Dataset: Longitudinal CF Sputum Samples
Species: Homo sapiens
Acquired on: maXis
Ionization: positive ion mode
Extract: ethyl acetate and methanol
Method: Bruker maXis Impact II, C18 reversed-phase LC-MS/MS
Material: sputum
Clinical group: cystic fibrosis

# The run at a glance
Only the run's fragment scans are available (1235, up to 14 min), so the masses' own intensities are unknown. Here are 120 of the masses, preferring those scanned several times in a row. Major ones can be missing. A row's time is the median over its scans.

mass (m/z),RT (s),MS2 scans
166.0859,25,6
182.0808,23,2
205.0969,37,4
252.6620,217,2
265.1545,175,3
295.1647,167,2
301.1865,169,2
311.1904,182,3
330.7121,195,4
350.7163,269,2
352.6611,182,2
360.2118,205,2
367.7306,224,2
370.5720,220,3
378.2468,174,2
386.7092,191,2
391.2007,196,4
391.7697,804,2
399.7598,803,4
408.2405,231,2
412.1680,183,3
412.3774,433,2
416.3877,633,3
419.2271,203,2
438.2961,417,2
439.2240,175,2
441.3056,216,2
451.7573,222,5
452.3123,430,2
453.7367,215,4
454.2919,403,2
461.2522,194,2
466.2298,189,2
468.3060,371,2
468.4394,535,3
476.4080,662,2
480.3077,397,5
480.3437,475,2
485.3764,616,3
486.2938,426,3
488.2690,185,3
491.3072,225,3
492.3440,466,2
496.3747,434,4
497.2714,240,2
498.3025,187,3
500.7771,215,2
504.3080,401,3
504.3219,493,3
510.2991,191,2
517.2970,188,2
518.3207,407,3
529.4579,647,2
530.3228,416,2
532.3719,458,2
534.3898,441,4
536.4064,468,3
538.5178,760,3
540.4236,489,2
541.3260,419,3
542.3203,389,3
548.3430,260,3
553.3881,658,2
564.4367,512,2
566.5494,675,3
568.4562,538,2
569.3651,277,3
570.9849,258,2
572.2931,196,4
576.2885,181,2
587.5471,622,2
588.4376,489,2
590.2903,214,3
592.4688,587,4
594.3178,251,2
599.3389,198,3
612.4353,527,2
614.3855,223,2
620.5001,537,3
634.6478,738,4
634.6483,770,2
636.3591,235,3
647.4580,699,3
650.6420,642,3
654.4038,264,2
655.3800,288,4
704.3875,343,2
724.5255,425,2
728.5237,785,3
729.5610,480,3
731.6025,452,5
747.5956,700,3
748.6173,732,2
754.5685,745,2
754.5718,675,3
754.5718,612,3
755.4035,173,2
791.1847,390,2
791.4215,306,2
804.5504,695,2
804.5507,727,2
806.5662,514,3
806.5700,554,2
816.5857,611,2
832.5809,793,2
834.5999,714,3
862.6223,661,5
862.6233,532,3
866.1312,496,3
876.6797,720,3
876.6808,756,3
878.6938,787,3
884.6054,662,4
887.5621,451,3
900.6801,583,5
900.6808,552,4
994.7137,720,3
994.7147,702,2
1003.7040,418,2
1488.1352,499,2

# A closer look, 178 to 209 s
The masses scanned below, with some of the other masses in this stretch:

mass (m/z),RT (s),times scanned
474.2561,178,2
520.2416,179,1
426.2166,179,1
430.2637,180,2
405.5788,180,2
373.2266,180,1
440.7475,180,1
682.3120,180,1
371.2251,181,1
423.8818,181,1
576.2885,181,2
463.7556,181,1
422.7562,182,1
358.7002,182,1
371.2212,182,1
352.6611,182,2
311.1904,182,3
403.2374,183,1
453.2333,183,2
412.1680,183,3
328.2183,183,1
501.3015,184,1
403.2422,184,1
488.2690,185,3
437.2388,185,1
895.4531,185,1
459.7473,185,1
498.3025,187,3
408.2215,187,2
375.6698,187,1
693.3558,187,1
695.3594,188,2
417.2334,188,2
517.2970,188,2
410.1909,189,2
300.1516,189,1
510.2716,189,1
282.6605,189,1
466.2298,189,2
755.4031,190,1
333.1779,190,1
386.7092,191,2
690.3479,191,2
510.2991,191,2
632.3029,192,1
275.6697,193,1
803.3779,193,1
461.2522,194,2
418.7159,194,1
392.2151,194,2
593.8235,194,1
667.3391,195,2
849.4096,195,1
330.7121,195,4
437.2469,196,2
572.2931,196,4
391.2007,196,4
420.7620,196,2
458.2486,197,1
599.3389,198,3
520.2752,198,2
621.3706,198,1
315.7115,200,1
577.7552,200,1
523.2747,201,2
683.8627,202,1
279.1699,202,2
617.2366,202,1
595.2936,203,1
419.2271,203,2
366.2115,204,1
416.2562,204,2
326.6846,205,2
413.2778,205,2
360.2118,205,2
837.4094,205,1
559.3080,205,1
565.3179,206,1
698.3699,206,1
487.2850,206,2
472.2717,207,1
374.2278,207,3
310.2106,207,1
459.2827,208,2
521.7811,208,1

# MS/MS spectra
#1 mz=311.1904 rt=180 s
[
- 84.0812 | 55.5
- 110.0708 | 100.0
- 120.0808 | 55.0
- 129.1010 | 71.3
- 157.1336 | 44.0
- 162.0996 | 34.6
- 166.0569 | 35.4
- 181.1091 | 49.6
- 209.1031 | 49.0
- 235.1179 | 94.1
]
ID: Small ions: 157.1336 C8H17N2O+, 120.0808 C8H10N+, 110.0708 C5H8N3+, 84.0812 C5H10N+. Often a marker: 120.0808 (phenylalanine immonium), 110.0708 (histidine immonium), 84.0812 (lysine or pipecolate immonium); isomers are possible. No formula scored well. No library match.

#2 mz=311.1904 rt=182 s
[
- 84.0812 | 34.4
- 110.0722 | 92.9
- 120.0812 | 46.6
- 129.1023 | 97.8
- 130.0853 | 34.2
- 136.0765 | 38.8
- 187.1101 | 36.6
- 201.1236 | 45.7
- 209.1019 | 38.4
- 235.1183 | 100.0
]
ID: Small ions: 129.1023 C6H13N2O+, 120.0812 C8H10N+, 84.0812 C5H10N+. Often a marker: 120.0812 (phenylalanine immonium), 84.0812 (lysine or pipecolate immonium); isomers are possible. No formula scored well. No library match.

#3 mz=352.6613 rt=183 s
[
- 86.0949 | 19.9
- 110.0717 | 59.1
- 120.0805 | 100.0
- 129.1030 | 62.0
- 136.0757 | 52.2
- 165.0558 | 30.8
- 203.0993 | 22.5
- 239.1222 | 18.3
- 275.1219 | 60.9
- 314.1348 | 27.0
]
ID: Small ions: 136.0757 C8H10NO+, 120.0805 C8H10N+. Often a marker: 136.0757 (tyrosine immonium), 120.0805 (phenylalanine immonium); isomers are possible. No formula scored well. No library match.

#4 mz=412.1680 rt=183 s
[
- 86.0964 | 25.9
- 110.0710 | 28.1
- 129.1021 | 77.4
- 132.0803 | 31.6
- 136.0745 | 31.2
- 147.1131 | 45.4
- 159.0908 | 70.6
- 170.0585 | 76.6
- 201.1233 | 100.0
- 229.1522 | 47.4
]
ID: Small ions: 159.0908 C10H11N2+, 147.1131 C6H15N2O2+, 132.0803 C9H10N+, 129.1021 C6H13N2O+, 110.0710 C5H8N3+, 86.0964 C5H12N+. Often a marker: 159.0908 (tryptophan immonium), 110.0710 (histidine immonium), 86.0964 (leucine or isoleucine immonium); isomers are possible. No formula scored well. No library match.

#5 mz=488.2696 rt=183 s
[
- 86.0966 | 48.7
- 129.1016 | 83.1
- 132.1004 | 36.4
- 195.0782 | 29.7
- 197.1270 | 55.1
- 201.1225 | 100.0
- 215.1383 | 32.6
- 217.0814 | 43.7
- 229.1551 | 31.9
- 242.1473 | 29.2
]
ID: Ion C21H38N5O8+, likely [M+H]+ of C21H37N5O8; structure open. A better scan would help confirm this.
Assigned peaks:
86.0966 = C5H12N+
129.1016 = C6H13N2O+
195.0782 = C12H9N3+•
197.1270 = C8H15N5O+•
201.1225 = C9H17N2O3+
215.1383 = C10H19N2O3+
217.0814 = C8H13N2O5+
229.1551 = C11H21N2O3+

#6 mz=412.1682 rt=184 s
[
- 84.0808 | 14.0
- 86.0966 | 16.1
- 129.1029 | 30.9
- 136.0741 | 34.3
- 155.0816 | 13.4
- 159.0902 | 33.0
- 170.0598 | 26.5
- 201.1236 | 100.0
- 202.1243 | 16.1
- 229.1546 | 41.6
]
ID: Small ions: 155.0816 C7H11N2O2+, 86.0966 C5H12N+, 84.0808 C5H10N+. Often a marker: 86.0966 (leucine or isoleucine immonium); isomers are possible. No formula scored well. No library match.

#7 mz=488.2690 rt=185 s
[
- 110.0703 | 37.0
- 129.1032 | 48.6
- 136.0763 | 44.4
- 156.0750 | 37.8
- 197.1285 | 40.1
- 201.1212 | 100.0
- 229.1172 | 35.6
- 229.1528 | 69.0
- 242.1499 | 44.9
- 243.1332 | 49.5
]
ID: Ion C21H38N5O8+, likely [M+H]+ of C21H37N5O8; structure open. A better scan would help confirm this.
Assigned peaks:
110.0703 = C5H8N3+
136.0763 = C8H10NO+
197.1285 = C10H17N2O2+
229.1172 = C10H17N2O4+
242.1499 = C11H20N3O3+
243.1332 = C11H19N2O4+

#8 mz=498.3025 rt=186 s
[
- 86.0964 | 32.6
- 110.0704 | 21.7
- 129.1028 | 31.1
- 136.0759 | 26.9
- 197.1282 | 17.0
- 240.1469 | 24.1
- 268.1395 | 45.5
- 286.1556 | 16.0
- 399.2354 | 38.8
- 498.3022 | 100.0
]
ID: Ion C22H40N7O6+, likely [M+H]+ of C22H39N7O6; structure open. A better scan would help confirm this.
Assigned peaks:
86.0964 = C5H12N+
110.0704 = C5H8N3+
129.1028 = C6H13N2O+
136.0759 = C8H10NO+
197.1282 = C10H17N2O2+
240.1469 = C12H20N2O3+•
268.1395 = C11H18N5O3+
399.2354 = C17H31N6O5+ (C5H9NO lost)
498.3022 = precursor
Chance of each structure for C22H39N7O6 [M+H]+:
CC(C)CC(NC(=O)C(CCCNC(=N)N)NC(=O)C1CCC(=O)N1)C(=O)NC(C(=O)O)C(C)C (in silico) 0.11
CCC(C)C(NC(=O)C(CCCNC(=N)N)NC(=O)C1CCC(=O)N1)C(=O)NC(C(=O)O)C(C)C (in silico) 0.04
other 0.85

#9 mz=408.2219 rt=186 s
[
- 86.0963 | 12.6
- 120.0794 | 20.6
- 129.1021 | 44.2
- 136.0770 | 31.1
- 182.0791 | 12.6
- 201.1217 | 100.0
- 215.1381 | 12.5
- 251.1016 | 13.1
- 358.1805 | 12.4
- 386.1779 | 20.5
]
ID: Small ions: 129.1021 C6H13N2O+, 86.0963 C5H12N+. No formula scored well. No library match.

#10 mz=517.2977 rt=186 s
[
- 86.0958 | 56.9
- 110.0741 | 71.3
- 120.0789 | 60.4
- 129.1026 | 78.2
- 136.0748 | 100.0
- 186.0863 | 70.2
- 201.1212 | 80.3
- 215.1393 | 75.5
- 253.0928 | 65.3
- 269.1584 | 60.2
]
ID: Ion C22H41N6O8+, likely [M+H]+ of C22H40N6O8; structure open. A better scan would help confirm this.
Assigned peaks:
86.0958 = C5H12N+
129.1026 = C6H13N2O+
136.0748 = C8H10NO+
186.0863 = C7H12N3O3+
215.1393 = C10H19N2O3+
253.0928 = C10H13N4O4+
269.1584 = C11H25O7+

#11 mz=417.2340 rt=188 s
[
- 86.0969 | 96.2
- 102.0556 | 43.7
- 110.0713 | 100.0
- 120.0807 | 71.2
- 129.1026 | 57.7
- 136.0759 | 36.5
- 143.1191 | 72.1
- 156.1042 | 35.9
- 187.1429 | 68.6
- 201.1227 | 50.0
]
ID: Small ions: 136.0759 C8H10NO+, 129.1026 C6H13N2O+, 120.0807 C8H10N+, 110.0713 C5H8N3+, 86.0969 C5H12N+. Often a marker: 136.0759 (tyrosine immonium), 120.0807 (phenylalanine immonium), 110.0713 (histidine immonium); isomers are possible. No formula scored well. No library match.

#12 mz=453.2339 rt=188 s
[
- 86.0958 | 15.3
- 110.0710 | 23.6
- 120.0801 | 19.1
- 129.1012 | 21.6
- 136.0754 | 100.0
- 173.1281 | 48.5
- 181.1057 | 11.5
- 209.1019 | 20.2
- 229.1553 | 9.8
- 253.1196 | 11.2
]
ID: [M+H]+ of C21H32N4O7; a weak lead is CC(C)CC(NC(=O)C(N)CO)C(=O)NC(Cc1ccc(O)cc1)C(=O)NC(C)C(=O)O or something close to it.
Assigned peaks:
86.0958 = C5H12N+
110.0710 = C5H8N3+
120.0801 = C8H10N+
129.1012 = C6H13N2O+
136.0754 = C8H10NO+
173.1281 = C8H17N2O2+
Chance of each structure for C21H32N4O7 [M+H]+:
CC(C)CC(NC(=O)C(N)CO)C(=O)NC(Cc1ccc(O)cc1)C(=O)NC(C)C(=O)O 0.16
CCC(C)C(NC(=O)C(N)CO)C(=O)NC(Cc1ccc(O)cc1)C(=O)NC(C)C(=O)O (in silico) 0.04
other 0.80

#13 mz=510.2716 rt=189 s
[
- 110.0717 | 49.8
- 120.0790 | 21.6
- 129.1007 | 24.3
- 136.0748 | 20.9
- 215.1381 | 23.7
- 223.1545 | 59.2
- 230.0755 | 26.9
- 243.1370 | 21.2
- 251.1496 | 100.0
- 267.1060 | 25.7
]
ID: No formula scored well. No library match.

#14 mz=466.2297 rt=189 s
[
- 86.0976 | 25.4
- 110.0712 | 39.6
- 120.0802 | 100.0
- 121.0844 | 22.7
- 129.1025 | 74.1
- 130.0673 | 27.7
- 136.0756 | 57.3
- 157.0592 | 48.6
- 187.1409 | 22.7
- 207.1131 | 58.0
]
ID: Ion C21H32N5O7+, likely [M+H]+ of C21H31N5O7; structure open. A better scan would help confirm this.
Assigned peaks:
110.0712 = C5H8N3+
120.0802 = C8H10N+
129.1025 = C6H13N2O+
136.0756 = C8H10NO+
207.1131 = C11H15N2O2+
Chance of each structure for C21H31N5O7 [M+H]+:
CC(C)C(NC(=O)C(Cc1ccccc1)NC(=O)C(CO)NC(=O)C(N)CC(N)=O)C(=O)O (in silico) 0.11
other 0.89

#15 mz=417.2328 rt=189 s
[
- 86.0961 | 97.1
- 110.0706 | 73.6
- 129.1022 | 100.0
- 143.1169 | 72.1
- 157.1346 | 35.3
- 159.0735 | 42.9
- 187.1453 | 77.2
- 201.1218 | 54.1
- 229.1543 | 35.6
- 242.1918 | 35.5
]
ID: Small ions: 129.1022 C6H13N2O+, 110.0706 C5H8N3+, 86.0961 C5H12N+. Often a marker: 110.0706 (histidine immonium), 86.0961 (leucine or isoleucine immonium); isomers are possible. No formula scored well. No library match.

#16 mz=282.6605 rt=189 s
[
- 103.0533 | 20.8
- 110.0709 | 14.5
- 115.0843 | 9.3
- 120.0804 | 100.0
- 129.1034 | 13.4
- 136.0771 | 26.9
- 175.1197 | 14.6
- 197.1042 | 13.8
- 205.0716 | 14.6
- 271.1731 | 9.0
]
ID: No formula scored well. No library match.

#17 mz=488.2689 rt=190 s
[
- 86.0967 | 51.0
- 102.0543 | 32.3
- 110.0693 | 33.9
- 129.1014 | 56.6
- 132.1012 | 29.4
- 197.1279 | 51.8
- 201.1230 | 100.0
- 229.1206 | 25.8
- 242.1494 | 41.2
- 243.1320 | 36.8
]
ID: Small ions: 102.0543 C4H8NO2+, 86.0967 C5H12N+. Often a marker: 86.0967 (leucine or isoleucine immonium); isomers are possible. No formula scored well. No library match.

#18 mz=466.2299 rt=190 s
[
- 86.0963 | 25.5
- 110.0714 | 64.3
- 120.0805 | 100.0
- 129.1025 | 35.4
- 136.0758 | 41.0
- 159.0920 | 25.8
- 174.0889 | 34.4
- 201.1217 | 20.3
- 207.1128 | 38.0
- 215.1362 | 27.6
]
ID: Ion C21H32N5O7+, likely [M+H]+ of C21H31N5O7; structure open. A better scan would help confirm this.
Assigned peaks:
86.0963 = C5H12N+
110.0714 = C5H8N3+
120.0805 = C8H10N+
129.1025 = C6H13N2O+
136.0758 = C8H10NO+
159.0920 = C10H11N2+
207.1128 = C11H15N2O2+
Chance of each structure for C21H31N5O7 [M+H]+:
CC(C)C(NC(=O)C(Cc1ccccc1)NC(=O)C(CO)NC(=O)C(N)CC(N)=O)C(=O)O (in silico) 0.12
other 0.88

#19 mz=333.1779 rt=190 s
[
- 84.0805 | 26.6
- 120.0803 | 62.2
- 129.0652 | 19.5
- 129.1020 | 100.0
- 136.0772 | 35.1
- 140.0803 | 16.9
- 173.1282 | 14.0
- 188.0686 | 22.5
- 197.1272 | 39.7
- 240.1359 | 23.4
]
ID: Small ions: 173.1282 C8H17N2O2+, 129.1020 C6H13N2O+, 129.0652 C5H9N2O2+, 120.0803 C8H10N+, 84.0805 C5H10N+. Often a marker: 120.0803 (phenylalanine immonium), 84.0805 (lysine or pipecolate immonium); isomers are possible. No formula scored well. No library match.

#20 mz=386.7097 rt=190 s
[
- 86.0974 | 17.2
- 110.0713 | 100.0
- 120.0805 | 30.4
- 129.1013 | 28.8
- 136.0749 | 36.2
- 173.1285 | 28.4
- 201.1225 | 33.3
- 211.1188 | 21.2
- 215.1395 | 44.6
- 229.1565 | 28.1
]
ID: Small ions: 173.1285 C8H17N2O2+, 120.0805 C8H10N+, 110.0713 C5H8N3+. Often a marker: 120.0805 (phenylalanine immonium), 110.0713 (histidine immonium); isomers are possible. No formula scored well. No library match.

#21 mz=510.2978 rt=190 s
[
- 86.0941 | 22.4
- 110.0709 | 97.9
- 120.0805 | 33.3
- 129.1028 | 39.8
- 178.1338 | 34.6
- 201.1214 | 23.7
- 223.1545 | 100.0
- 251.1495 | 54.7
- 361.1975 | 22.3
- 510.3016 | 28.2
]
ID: Small ions: 120.0805 C8H10N+, 110.0709 C5H8N3+. Often a marker: 120.0805 (phenylalanine immonium), 110.0709 (histidine immonium); isomers are possible. No formula scored well. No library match.

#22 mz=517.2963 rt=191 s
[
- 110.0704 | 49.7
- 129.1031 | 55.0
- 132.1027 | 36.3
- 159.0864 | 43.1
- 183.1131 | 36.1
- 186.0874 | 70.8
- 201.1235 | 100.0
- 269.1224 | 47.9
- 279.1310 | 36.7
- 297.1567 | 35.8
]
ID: Ion C22H41N6O8+, likely [M+H]+ of C22H40N6O8; structure open. A better scan would help confirm this.
Assigned peaks:
110.0704 = C5H8N3+
159.0864 = C5H11N4O2+
183.1131 = C9H15N2O2+
186.0874 = C7H12N3O3+
201.1235 = C9H17N2O3+
269.1224 = C10H21O8+
297.1567 = C15H23NO5+•

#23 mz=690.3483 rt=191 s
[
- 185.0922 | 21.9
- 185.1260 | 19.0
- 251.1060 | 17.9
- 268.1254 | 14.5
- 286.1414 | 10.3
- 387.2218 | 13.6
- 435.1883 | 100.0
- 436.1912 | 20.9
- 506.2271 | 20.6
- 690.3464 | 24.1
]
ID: No formula scored well. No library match.

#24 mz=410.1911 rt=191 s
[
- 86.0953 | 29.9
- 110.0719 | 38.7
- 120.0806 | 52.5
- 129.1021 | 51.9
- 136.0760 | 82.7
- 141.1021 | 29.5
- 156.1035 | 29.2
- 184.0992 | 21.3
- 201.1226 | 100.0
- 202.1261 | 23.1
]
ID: [M+H]+ of C19H27N3O7; a weak lead is Leu-Asp-Tyr, CC(C)CC(N)C(=O)NC(CC(=O)O)C(=O)NC(Cc1ccc(O)cc1)C(=O)O or something close to it.
Assigned peaks:
110.0719 = C5H8N3+
120.0806 = C8H10N+
129.1021 = C6H13N2O+
136.0760 = C8H10NO+
141.1021 = C7H13N2O+
184.0992 = C12H12N2+•
201.1226 = C9H17N2O3+

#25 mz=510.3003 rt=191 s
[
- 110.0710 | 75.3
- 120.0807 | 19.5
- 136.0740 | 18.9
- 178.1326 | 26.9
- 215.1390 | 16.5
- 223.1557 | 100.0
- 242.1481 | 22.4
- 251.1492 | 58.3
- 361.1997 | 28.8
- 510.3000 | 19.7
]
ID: Ion C23H40N7O6+, likely [M+H]+ of C23H39N7O6; structure open.
Assigned peaks:
110.0710 = C5H8N3+
120.0807 = C8H10N+
136.0740 = C6H8N4+•
178.1326 = C10H16N3+
215.1390 = C10H19N2O3+
223.1557 = C11H19N4O+
242.1481 = C9H18N6O2+•
510.3000 = precursor

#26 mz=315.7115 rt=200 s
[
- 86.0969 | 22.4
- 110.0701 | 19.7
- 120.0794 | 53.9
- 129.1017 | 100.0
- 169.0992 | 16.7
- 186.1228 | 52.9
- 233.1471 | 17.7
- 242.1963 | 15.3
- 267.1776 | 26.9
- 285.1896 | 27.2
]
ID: Small ions: 86.0969 C5H12N+. Often a marker: 86.0969 (leucine or isoleucine immonium); isomers are possible. No formula scored well. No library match.

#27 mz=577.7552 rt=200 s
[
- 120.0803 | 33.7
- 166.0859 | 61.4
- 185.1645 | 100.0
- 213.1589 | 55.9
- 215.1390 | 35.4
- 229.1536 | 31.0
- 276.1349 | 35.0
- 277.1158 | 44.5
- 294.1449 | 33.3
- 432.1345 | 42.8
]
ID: Small ions: 120.0803 C8H10N+. Often a marker: 120.0803 (phenylalanine immonium); isomers are possible. No formula scored well. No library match.

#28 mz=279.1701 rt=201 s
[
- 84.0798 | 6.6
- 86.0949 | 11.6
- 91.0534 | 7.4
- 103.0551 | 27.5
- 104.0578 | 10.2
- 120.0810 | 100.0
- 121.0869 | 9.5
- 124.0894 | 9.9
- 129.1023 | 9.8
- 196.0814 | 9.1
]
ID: Ion C15H23N2O3+, likely [M+H]+ of C15H22N2O3; structure open.
Assigned peaks:
84.0798 = C5H10N+
91.0534 = C7H7+
120.0810 = C8H10N+
129.1023 = C6H13N2O+

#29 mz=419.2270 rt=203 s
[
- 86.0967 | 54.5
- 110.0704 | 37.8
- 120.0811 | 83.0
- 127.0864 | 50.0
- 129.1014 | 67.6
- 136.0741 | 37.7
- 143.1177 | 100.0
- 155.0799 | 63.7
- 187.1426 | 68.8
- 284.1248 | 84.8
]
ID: Small ions: 143.1177 C7H15N2O+, 127.0864 C6H11N2O+, 120.0811 C8H10N+, 110.0704 C5H8N3+, 86.0967 C5H12N+. Often a marker: 120.0811 (phenylalanine immonium), 110.0704 (histidine immonium), 86.0967 (leucine or isoleucine immonium); isomers are possible. No formula scored well. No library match.

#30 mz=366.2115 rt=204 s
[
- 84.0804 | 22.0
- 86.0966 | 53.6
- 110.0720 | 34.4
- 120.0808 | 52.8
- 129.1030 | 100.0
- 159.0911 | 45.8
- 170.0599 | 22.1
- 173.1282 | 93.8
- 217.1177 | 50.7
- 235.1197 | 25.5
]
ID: Small ions: 173.1282 C8H17N2O2+, 159.0911 C10H11N2+, 120.0808 C8H10N+, 86.0966 C5H12N+, 84.0804 C5H10N+. Often a marker: 159.0911 (tryptophan immonium), 120.0808 (phenylalanine immonium), 86.0966 (leucine or isoleucine immonium); isomers are possible. No formula scored well. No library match.

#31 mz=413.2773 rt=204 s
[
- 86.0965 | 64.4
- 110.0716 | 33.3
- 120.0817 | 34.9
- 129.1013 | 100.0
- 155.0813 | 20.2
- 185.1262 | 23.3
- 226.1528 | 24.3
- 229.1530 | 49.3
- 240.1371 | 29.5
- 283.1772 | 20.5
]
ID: Small ions: 155.0813 C7H11N2O2+, 86.0965 C5H12N+. Often a marker: 86.0965 (leucine or isoleucine immonium); isomers are possible. No formula scored well. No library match.

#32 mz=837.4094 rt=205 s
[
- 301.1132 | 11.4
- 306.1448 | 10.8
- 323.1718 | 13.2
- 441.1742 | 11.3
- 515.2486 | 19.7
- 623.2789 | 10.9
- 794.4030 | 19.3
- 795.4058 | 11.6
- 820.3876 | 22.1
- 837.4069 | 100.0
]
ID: Precursor loses HNCO to 794.4030. No formula scored well. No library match.

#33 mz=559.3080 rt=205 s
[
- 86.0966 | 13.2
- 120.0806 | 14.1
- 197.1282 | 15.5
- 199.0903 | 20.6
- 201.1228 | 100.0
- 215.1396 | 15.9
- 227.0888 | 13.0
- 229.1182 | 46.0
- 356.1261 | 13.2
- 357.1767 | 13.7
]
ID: Ion formula probably C24H43N6O9+. A better scan would help confirm this.
Assigned peaks:
86.0966 = C5H12N+
120.0806 = C8H10N+
197.1282 = C10H17N2O2+
201.1228 = C9H17N2O3+
227.0888 = C7H11N6O3+
357.1767 = C15H25N4O6+

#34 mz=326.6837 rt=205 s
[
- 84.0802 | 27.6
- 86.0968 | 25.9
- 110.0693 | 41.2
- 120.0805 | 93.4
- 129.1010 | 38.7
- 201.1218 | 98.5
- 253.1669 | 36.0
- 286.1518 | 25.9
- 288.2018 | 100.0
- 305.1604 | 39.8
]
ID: Small ions: 120.0805 C8H10N+, 86.0968 C5H12N+, 84.0802 C5H10N+. Often a marker: 120.0805 (phenylalanine immonium), 86.0968 (leucine or isoleucine immonium), 84.0802 (lysine or pipecolate immonium); isomers are possible. No formula scored well. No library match.

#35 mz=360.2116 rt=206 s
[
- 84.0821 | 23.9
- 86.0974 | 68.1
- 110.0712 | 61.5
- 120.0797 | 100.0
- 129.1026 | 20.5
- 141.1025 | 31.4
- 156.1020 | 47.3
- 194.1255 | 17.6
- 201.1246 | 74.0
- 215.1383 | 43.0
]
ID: Ion formula probably C16H30N3O6+.
Assigned peaks:
110.0712 = C5H8N3+
120.0797 = C8H10N+
129.1026 = C6H13N2O+
141.1025 = C7H13N2O+
156.1020 = C8H14NO2+
215.1383 = C10H19N2O3+
Chance of each structure for C16H29N3O6 [M+H]+:
Asp-Leu-Leu, CC(C)CC(NC(=O)C(CC(C)C)NC(=O)C(N)CC(=O)O)C(=O)O 0.07
Asp-Ile-Leu, CCC(C)C(NC(=O)C(N)CC(=O)O)C(=O)NC(CC(C)C)C(=O)O 0.06
Asp-Ile-Ile, CCC(C)C(NC(=O)C(NC(=O)C(N)CC(=O)O)C(C)CC)C(=O)O 0.05
Asp-Leu-Ile, CCC(C)C(NC(=O)C(CC(C)C)NC(=O)C(N)CC(=O)O)C(=O)O 0.05
Leu-Asp-Ile, CCC(C)C(NC(=O)C(CC(=O)O)NC(=O)C(N)CC(C)C)C(=O)O 0.04
other 0.73

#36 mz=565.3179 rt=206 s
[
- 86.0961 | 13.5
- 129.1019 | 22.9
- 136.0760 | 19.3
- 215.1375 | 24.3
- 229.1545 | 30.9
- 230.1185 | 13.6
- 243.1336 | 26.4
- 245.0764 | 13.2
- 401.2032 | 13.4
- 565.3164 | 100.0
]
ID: Small ions: 136.0760 C8H10NO+, 129.1019 C6H13N2O+, 86.0961 C5H12N+. Often a marker: 136.0760 (tyrosine immonium), 86.0961 (leucine or isoleucine immonium); isomers are possible. No formula scored well. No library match.

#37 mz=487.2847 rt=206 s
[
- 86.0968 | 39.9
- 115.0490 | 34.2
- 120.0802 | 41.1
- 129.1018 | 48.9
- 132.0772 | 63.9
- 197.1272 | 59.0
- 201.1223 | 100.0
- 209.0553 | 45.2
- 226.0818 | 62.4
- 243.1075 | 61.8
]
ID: Ion formula probably C21H39N6O7+.
Assigned peaks:
86.0968 = C5H12N+
120.0802 = C8H10N+
129.1018 = C6H13N2O+
132.0772 = C4H10N3O2+
197.1272 = C10H17N2O2+
201.1223 = C9H17N2O3+
209.0553 = C9H9N2O4+
226.0818 = C9H12N3O4+
243.1075 = C9H15N4O4+

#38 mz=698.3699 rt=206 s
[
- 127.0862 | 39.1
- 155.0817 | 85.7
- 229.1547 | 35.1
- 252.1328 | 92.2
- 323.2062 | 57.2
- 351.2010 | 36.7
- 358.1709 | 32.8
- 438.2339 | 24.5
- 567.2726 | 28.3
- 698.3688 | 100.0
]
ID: Ion C31H52N7O11+, likely [M+H]+ of C31H51N7O11; structure open.
Assigned peaks:
127.0862 = C6H11N2O+
155.0817 = C7H11N2O2+
229.1547 = C11H21N2O3+
698.3688 = precursor

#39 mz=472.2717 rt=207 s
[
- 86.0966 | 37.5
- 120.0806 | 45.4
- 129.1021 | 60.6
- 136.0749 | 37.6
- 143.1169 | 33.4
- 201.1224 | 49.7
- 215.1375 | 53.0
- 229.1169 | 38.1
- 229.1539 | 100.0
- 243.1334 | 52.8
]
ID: Small ions: 129.1021 C6H13N2O+, 120.0806 C8H10N+, 86.0966 C5H12N+. Often a marker: 120.0806 (phenylalanine immonium), 86.0966 (leucine or isoleucine immonium); isomers are possible. No formula scored well. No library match.

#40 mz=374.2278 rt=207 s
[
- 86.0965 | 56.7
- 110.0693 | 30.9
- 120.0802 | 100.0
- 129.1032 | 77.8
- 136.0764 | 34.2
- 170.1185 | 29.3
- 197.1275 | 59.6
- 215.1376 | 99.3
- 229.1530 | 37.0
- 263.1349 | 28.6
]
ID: Ion C17H32N3O6+, likely [M+H]+ of C17H31N3O6; structure open. A better scan would help confirm this.
Assigned peaks:
86.0965 = C5H12N+
120.0802 = C8H10N+
136.0764 = C8H10NO+
197.1275 = C10H17N2O2+
215.1376 = C10H19N2O3+

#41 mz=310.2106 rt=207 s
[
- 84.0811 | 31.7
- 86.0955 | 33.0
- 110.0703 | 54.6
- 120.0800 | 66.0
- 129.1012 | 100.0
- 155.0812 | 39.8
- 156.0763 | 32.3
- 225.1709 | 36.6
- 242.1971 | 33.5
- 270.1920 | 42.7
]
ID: Small ions: 156.0763 C6H10N3O2+, 155.0812 C7H11N2O2+, 120.0800 C8H10N+, 84.0811 C5H10N+. Often a marker: 120.0800 (phenylalanine immonium), 84.0811 (lysine or pipecolate immonium); isomers are possible. No formula scored well. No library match.

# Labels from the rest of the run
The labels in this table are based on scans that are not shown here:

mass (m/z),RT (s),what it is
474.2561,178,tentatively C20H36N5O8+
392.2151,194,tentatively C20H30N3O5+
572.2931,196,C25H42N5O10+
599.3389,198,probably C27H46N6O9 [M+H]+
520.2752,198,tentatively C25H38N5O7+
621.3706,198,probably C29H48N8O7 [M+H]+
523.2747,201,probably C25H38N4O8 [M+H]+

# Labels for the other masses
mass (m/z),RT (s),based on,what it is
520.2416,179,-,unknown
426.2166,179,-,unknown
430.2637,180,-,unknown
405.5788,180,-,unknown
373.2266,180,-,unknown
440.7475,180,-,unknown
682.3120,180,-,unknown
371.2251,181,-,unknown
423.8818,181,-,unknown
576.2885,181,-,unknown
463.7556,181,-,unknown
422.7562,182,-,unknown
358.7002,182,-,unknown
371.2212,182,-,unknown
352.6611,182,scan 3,unknown
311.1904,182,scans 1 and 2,unknown
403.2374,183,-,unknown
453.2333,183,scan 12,"tentatively CC(C)CC(NC(=O)C(N)CO)C(=O)NC(Cc1ccc(O)cc1)C(=O)NC(C)C(=O)O or an isomer, C21H32N4O7 [M+H]+"
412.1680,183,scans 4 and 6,unknown
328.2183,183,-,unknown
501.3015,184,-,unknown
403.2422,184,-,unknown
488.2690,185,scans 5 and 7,probably C21H37N5O8 [M+H]+
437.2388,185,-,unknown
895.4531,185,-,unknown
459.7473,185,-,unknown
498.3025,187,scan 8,probably C22H39N7O6 [M+H]+
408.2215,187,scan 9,unknown
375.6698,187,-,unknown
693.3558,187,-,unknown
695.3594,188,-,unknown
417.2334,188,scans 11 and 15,unknown
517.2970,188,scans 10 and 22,probably C22H40N6O8 [M+H]+
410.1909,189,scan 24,"tentatively Leu-Asp-Tyr or an isomer, C19H27N3O7 [M+H]+"
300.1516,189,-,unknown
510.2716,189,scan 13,unknown
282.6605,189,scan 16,unknown
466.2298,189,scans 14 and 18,probably C21H31N5O7 [M+H]+
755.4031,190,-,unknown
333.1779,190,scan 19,unknown
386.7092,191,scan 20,unknown
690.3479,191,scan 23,unknown
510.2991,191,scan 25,probably C23H39N7O6 [M+H]+
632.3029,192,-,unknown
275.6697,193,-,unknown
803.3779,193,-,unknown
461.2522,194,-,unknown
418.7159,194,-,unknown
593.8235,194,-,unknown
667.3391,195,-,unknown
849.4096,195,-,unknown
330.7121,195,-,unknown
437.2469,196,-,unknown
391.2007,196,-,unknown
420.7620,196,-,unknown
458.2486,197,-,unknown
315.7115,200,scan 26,unknown
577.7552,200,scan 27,unknown
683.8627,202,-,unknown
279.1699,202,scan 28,probably C15H22N2O3 [M+H]+
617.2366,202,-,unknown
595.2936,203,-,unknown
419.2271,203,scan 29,unknown
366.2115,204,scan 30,unknown
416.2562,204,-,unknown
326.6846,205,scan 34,unknown
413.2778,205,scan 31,unknown
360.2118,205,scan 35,tentatively C16H30N3O6+
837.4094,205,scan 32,unknown
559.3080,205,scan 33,tentatively C24H43N6O9+
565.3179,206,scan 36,unknown
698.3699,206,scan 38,probably C31H51N7O11 [M+H]+
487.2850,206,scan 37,tentatively C21H39N6O7+
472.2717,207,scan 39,unknown
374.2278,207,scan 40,probably C17H31N3O6 [M+H]+
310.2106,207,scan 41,unknown
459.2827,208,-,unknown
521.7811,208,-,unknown